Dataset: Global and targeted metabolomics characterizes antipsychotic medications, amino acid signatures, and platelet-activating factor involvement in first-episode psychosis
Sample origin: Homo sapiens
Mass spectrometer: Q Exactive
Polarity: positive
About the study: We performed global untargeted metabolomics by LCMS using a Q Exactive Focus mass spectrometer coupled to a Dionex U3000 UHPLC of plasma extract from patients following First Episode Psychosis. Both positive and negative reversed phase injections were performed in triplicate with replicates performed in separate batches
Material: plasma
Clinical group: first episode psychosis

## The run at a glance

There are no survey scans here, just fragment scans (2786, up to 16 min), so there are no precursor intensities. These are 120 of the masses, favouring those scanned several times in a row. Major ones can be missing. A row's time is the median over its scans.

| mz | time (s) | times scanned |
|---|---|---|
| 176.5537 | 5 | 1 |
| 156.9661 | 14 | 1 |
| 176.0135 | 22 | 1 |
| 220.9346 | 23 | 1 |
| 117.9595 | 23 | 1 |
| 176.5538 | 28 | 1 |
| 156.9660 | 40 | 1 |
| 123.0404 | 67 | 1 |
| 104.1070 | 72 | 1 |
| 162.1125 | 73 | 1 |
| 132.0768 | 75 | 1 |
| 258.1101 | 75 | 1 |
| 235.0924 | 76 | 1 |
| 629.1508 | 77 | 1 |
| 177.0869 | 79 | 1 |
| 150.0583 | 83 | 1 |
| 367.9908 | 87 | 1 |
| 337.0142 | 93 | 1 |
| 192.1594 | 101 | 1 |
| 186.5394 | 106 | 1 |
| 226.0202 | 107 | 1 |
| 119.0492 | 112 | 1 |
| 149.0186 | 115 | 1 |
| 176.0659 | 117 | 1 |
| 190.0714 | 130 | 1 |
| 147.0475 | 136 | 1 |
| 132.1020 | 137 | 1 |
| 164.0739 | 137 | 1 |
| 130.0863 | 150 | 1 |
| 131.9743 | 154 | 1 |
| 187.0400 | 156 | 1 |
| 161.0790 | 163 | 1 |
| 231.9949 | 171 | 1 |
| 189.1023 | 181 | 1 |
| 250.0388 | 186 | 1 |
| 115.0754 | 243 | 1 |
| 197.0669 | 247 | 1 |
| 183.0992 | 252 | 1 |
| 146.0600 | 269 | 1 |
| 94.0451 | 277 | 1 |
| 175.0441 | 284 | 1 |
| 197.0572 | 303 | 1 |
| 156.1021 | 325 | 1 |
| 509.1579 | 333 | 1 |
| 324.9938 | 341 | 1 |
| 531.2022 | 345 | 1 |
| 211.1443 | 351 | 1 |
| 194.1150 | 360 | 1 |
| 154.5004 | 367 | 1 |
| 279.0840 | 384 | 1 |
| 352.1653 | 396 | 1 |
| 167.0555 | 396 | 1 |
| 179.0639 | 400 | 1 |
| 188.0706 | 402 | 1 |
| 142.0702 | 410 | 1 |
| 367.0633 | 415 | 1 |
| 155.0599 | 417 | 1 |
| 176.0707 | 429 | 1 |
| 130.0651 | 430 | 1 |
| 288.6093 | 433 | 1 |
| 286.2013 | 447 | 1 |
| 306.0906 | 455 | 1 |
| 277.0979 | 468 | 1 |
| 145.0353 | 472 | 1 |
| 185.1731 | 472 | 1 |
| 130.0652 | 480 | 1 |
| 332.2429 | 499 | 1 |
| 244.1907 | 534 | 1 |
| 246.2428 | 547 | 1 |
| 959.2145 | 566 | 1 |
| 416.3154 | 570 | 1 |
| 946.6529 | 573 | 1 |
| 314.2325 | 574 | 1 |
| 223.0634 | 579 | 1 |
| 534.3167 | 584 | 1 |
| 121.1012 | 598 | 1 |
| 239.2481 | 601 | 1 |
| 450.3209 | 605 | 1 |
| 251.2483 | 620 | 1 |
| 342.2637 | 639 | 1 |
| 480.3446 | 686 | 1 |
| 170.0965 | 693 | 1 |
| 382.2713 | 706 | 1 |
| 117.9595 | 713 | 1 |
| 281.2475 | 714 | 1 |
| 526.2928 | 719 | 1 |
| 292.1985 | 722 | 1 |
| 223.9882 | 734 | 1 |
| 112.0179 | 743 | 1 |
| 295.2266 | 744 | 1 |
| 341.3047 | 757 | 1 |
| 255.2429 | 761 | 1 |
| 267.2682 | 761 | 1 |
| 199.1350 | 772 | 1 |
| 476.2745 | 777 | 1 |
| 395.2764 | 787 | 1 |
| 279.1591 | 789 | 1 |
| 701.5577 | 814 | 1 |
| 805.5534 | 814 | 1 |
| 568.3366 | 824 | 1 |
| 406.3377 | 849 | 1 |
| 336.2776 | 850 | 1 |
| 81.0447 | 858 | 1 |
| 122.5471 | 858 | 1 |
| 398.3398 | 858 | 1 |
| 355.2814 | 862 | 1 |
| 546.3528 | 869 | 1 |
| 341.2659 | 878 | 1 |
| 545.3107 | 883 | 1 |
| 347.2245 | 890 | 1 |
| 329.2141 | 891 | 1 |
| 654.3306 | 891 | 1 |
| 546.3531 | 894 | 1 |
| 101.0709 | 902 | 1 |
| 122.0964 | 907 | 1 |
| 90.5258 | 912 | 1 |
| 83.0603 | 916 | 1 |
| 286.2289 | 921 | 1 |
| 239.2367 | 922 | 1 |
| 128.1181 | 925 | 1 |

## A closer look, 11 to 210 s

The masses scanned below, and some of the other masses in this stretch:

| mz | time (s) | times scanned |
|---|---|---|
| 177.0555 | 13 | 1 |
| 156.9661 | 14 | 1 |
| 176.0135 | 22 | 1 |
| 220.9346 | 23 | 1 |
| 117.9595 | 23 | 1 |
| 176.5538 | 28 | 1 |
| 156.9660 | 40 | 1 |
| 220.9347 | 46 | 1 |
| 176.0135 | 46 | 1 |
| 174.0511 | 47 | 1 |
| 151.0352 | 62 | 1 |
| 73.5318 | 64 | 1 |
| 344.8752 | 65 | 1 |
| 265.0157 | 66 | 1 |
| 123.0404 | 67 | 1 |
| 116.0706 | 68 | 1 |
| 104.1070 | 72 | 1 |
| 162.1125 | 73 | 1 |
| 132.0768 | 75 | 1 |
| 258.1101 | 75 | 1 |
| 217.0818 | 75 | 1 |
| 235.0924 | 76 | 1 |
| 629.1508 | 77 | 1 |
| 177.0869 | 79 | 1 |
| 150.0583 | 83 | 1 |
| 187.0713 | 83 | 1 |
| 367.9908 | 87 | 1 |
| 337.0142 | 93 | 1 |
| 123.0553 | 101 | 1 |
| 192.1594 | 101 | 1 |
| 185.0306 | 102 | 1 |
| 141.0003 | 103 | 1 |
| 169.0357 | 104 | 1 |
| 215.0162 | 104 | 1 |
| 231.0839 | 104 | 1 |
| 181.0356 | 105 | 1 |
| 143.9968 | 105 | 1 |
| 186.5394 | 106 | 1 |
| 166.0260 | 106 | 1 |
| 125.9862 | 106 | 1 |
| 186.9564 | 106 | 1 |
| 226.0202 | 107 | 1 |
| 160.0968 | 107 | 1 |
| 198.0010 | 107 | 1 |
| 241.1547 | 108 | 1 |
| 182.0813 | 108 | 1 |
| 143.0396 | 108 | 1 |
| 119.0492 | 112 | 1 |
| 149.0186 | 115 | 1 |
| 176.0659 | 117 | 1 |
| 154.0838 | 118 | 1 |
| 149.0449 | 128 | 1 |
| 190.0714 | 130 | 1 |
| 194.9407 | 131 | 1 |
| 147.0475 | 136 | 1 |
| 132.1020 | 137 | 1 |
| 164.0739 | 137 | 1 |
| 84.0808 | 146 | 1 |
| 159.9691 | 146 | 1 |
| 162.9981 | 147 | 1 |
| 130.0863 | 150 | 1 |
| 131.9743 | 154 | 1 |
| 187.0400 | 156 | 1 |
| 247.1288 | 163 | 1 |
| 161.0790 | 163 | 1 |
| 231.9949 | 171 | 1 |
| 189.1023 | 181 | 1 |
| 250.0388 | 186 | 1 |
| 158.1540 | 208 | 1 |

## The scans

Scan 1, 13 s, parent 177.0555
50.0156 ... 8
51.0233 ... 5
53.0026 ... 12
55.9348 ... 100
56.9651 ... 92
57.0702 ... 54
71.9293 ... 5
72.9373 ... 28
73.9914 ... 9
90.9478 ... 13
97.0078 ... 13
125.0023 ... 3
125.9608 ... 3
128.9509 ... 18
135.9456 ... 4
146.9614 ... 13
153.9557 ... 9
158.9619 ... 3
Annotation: Small ions: 51.0233 C4H3+.

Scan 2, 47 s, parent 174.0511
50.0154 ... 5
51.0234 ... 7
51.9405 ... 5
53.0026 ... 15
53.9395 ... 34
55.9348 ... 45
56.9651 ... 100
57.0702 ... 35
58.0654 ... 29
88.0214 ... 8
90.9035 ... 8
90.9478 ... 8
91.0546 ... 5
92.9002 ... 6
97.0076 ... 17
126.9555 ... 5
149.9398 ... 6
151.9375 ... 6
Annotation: Small ions: 91.0546 C7H7+, 51.0234 C4H3+.

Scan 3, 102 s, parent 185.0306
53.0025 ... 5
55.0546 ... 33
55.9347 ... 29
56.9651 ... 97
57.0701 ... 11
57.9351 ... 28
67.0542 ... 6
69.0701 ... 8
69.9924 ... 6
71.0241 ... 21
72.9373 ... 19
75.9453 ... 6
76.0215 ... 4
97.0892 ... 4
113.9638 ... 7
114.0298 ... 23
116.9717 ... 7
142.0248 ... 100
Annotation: Likely formula C5H4N4O4 ([M+H]+, ion C5H5N4O4+).

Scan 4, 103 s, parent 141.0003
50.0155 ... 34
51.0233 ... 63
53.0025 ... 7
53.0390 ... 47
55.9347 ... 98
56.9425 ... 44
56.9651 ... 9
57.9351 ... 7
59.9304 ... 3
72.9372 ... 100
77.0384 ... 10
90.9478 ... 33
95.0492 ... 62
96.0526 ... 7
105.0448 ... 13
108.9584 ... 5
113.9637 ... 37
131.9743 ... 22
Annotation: Ion formula C6H5O2S+; adduct and structure open. Much of the strong signal is not assigned to this ion.

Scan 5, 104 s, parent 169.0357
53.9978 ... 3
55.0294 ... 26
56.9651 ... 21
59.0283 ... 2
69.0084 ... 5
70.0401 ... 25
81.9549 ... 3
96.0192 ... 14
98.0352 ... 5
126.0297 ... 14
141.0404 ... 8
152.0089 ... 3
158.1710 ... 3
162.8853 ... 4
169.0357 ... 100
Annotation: [M+H]+ of C5H4N4O3, probably Uric acid, O=c1[nH]c(=O)c2[nH]c(O)nc2[nH]1. Likely class: Imidazopyrimidines.
Structure candidates for C5H4N4O3 [M+H]+, most likely first:
Uric acid, O=c1[nH]c(=O)c2[nH]c(O)nc2[nH]1, p=0.86
other, p=0.14
Peaks:
53.9978: C2NO+
55.0294: C2H3N2+
69.0084: C2HN2O+
96.0192: C3H2N3O+
98.0352: C3H4N3O+
126.0297: C4H4N3O2+
141.0404: C4H5N4O2+
169.0357: C5H5N4O3+ (precursor)

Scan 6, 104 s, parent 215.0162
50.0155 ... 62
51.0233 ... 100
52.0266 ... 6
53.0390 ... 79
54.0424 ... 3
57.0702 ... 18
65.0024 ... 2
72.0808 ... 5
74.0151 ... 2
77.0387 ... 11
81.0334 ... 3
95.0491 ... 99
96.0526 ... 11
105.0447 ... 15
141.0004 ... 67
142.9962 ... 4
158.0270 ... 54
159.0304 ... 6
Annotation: Best ion formula, uncertain: C6H8NaO7+. This ion alone may not settle the call.
Peaks:
50.0155: C4H2+•
51.0233: C4H3+
53.0390: C4H5+

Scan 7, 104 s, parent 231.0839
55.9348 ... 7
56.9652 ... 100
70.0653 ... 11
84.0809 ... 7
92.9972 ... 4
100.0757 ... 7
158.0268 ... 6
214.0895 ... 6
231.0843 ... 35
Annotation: Small ions: 100.0757 C5H10NO+, 84.0809 C5H10N+, 70.0653 C4H8N+.

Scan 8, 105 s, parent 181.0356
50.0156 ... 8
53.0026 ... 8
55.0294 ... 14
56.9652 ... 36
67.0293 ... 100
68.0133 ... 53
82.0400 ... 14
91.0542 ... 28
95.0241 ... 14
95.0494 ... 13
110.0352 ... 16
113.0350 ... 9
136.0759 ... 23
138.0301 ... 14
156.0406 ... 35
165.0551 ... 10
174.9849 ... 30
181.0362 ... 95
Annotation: Likely formula C6H4N4O3 ([M+H]+, ion C6H5N4O3+).
Structure candidates for C6H4N4O3 [M+H]+, most likely first:
Violapterin, Oc1cnc2c(O)nc(O)nc2n1, p=0.23
O=c1cnc2[nH]c(=O)[nH]c(=O)c2[nH]1, p=0.06
3-methylpurine-2,6,8-trione, Cn1c(=O)[nH]c(=O)c2c1=NC(=O)N=2, p=0.03
other, p=0.68
Peaks:
53.0026: C3HO+
55.0294: C2H3N2+
67.0293: C3H3N2+
68.0133: C3H2NO+
82.0400: C3H4N3+
95.0241: C4H3N2O+
110.0352: C4H4N3O+
113.0350: C4H5N2O2+
138.0301: C5H4N3O2+
181.0362: C6H5N4O3+ (precursor)

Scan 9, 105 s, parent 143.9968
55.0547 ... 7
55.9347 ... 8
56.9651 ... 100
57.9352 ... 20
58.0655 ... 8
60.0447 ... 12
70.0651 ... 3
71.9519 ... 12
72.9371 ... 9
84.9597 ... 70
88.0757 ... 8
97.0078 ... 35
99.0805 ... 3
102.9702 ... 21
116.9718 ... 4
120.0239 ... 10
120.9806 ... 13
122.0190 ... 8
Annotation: No annotation.

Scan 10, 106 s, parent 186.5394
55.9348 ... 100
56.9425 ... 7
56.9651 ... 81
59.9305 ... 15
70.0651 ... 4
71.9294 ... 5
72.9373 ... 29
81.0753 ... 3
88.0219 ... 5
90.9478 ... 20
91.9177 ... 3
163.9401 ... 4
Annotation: Reads as inorganic or metal-containing ion.

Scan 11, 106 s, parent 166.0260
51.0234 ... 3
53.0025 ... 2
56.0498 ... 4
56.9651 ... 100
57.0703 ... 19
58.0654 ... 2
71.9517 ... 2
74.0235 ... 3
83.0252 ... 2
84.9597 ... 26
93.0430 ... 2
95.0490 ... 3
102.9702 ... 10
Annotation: Best ion formula, uncertain: C6H9KNO2+. This ion alone may not settle the call. Much of the strong signal is not assigned to this ion.

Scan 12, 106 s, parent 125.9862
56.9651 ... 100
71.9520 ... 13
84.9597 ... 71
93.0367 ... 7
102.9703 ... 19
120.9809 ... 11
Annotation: Reads as inorganic or metal-containing ion.

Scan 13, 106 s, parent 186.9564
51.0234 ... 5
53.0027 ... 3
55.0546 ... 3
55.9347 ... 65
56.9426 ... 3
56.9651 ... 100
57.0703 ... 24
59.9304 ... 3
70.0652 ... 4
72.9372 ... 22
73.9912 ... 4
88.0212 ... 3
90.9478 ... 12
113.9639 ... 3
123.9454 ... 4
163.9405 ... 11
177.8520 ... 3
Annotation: Reads as inorganic or metal-containing ion.

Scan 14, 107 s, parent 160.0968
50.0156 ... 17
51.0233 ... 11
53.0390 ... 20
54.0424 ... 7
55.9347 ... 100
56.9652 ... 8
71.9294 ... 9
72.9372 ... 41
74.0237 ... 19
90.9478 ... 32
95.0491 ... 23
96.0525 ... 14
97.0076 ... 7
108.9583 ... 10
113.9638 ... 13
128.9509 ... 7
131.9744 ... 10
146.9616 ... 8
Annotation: Likely formula C7H13NO3 ([M+H]+, ion C7H14NO3+). Much of the strong signal is not assigned to this ion.

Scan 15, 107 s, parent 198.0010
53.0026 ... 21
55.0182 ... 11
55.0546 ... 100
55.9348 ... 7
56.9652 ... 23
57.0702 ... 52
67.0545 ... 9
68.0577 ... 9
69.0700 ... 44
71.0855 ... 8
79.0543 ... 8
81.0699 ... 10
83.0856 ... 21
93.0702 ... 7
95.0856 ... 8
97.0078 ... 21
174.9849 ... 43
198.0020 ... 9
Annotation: No confident match or formula.

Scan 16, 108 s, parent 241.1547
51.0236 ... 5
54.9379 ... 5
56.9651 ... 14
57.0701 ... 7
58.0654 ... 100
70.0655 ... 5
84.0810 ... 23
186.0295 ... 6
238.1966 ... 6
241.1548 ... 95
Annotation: Best ion formula, uncertain: C12H21N2O3+.
Peaks:
51.0236: C4H3+
57.0701: C4H9+
58.0654: C3H8N+
70.0655: C4H8N+
84.0810: C5H10N+
241.1548: C12H21N2O3+ (precursor)

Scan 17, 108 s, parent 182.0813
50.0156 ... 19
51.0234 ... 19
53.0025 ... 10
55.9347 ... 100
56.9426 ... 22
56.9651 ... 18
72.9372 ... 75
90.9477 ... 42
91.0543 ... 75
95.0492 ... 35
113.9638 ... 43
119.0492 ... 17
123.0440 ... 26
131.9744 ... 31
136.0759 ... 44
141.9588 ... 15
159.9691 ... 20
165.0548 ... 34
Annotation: Ion formula C9H12NO3+; adduct and structure open. Much of the strong signal is not assigned to this ion.

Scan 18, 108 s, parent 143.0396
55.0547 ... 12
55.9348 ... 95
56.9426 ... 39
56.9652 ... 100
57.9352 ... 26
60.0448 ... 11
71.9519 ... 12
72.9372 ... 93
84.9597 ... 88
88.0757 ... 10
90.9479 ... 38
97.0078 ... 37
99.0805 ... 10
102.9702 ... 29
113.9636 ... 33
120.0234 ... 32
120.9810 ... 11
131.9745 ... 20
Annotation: Unassigned.

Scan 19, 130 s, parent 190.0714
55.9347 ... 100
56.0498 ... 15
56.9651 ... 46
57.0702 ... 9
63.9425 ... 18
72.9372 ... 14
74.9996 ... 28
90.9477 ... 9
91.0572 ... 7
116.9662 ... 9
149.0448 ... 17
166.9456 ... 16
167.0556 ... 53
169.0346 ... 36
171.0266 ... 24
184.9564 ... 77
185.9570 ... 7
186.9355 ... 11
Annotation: Small ions: 57.0702 C4H9+, 56.0498 C3H6N+.

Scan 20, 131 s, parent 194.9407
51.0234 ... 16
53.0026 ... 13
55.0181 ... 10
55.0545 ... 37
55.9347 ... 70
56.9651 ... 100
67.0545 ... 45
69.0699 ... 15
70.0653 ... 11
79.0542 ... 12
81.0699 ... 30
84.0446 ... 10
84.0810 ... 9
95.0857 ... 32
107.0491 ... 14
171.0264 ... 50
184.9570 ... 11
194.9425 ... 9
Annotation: No confident match or formula.

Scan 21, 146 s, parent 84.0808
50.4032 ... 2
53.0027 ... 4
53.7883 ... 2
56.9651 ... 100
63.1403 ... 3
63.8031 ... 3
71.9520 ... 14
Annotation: Ion formula C5H10N+; adduct and structure open. A better scan would help confirm this. Much of the strong signal is not assigned to this ion.

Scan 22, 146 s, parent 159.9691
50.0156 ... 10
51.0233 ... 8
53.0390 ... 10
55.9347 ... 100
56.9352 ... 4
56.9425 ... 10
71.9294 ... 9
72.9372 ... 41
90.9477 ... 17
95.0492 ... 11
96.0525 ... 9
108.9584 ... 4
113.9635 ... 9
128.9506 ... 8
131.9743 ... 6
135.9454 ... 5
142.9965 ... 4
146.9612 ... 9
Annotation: Reads as iron adduct ion (FeC3H6NO3+).

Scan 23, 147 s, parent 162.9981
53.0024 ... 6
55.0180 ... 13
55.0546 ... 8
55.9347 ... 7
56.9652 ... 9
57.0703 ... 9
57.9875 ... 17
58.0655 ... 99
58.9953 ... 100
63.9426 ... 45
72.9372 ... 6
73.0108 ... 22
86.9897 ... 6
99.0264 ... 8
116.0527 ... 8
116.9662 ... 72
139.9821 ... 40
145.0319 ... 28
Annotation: Reads as inorganic or metal-containing ion. A better scan would help confirm this.

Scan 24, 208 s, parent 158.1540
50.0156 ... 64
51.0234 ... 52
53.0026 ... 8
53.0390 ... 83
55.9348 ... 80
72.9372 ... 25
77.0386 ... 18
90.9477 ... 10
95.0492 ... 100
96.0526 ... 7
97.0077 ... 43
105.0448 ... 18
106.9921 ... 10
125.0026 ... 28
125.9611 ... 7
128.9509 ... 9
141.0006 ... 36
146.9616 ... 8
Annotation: Best ion formula, uncertain: C9H20NO+. The call may need more than this one scan. Much of the strong signal is not assigned to this ion.

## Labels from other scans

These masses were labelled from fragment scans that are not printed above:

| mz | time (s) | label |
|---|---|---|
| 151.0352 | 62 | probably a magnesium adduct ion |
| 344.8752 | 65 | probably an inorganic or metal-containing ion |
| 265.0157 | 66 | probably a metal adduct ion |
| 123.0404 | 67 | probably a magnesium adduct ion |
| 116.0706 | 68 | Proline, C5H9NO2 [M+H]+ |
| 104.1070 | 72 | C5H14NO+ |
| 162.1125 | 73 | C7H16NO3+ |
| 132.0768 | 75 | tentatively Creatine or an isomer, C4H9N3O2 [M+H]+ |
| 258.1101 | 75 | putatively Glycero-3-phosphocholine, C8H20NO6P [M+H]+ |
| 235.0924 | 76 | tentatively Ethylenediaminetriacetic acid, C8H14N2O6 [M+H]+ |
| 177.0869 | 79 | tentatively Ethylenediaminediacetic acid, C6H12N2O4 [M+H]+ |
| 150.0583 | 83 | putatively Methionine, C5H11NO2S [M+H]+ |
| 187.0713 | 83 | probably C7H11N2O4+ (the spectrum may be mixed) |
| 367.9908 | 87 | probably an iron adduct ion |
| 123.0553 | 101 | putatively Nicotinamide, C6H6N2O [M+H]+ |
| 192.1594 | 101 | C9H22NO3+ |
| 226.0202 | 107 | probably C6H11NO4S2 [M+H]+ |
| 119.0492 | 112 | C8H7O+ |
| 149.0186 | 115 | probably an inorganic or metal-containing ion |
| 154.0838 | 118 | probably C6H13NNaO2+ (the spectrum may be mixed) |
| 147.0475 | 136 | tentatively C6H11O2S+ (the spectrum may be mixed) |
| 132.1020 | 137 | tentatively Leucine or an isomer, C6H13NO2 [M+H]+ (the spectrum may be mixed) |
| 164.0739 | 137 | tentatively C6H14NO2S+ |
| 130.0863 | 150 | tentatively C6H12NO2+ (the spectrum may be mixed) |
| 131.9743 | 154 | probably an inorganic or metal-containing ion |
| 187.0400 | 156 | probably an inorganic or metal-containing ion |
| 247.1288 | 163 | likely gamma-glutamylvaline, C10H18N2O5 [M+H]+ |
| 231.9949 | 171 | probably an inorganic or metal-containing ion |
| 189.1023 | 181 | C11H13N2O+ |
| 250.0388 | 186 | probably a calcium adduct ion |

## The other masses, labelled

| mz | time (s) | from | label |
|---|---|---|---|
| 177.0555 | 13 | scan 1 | unlabelled |
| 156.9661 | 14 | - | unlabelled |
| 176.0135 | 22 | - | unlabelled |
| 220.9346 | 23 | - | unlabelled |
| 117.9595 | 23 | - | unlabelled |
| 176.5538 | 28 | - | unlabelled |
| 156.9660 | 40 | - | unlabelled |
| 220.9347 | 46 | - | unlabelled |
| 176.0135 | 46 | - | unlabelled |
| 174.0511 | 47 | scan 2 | unlabelled |
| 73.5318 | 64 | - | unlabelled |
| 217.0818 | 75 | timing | probably [M+H-H2O]+ of the molecule that gives 235.0924 (tentatively Ethylenediaminetriacetic acid) |
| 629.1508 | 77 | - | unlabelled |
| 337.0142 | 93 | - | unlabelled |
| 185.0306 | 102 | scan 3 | probably C5H4N4O4 [M+H]+ |
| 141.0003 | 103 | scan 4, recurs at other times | probably C6H5O2S+ (the spectrum may be mixed) (perhaps background, or a peak's tail) |
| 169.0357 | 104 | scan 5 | likely Uric acid, C5H4N4O3 [M+H]+ |
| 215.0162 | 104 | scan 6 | tentatively C6H8NaO7+ |
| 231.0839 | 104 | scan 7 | unlabelled |
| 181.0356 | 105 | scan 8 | probably C6H4N4O3 [M+H]+ |
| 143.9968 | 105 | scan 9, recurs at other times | unlabelled (perhaps background, or a peak's tail) |
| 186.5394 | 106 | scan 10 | probably an inorganic or metal-containing ion |
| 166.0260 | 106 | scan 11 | tentatively C6H9KNO2+ (the spectrum may be mixed) |
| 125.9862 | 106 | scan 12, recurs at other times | probably an inorganic or metal-containing ion (perhaps background, or a peak's tail) |
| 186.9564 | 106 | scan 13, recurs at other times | probably an inorganic or metal-containing ion (perhaps background, or a peak's tail) |
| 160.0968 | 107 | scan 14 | probably C7H13NO3 [M+H]+ (the spectrum may be mixed) |
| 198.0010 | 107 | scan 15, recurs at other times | unlabelled (perhaps background, or a peak's tail) |
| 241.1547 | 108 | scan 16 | tentatively C12H21N2O3+ |
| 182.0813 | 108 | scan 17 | probably C9H12NO3+ (the spectrum may be mixed) |
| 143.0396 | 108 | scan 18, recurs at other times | unlabelled (perhaps background, or a peak's tail) |
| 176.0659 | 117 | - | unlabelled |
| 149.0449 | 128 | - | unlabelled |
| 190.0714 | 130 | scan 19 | unlabelled |
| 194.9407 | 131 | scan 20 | unlabelled |
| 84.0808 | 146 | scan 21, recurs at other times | probably C5H10N+ (the spectrum may be mixed) (perhaps background, or a peak's tail) |
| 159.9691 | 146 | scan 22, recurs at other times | probably an iron adduct ion (perhaps background, or a peak's tail) |
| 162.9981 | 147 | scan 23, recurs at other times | probably an inorganic or metal-containing ion (perhaps background, or a peak's tail) |
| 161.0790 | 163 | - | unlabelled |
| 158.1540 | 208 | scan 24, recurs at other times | tentatively C9H20NO+ (the spectrum may be mixed) (perhaps background, or a peak's tail) |

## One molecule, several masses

- At 76 s, 2 masses probably come from one molecule, tentatively Ethylenediaminetriacetic acid (C8H14N2O6): 235.0924 [M+H]+ and 217.0818 [M+H-H2O]+.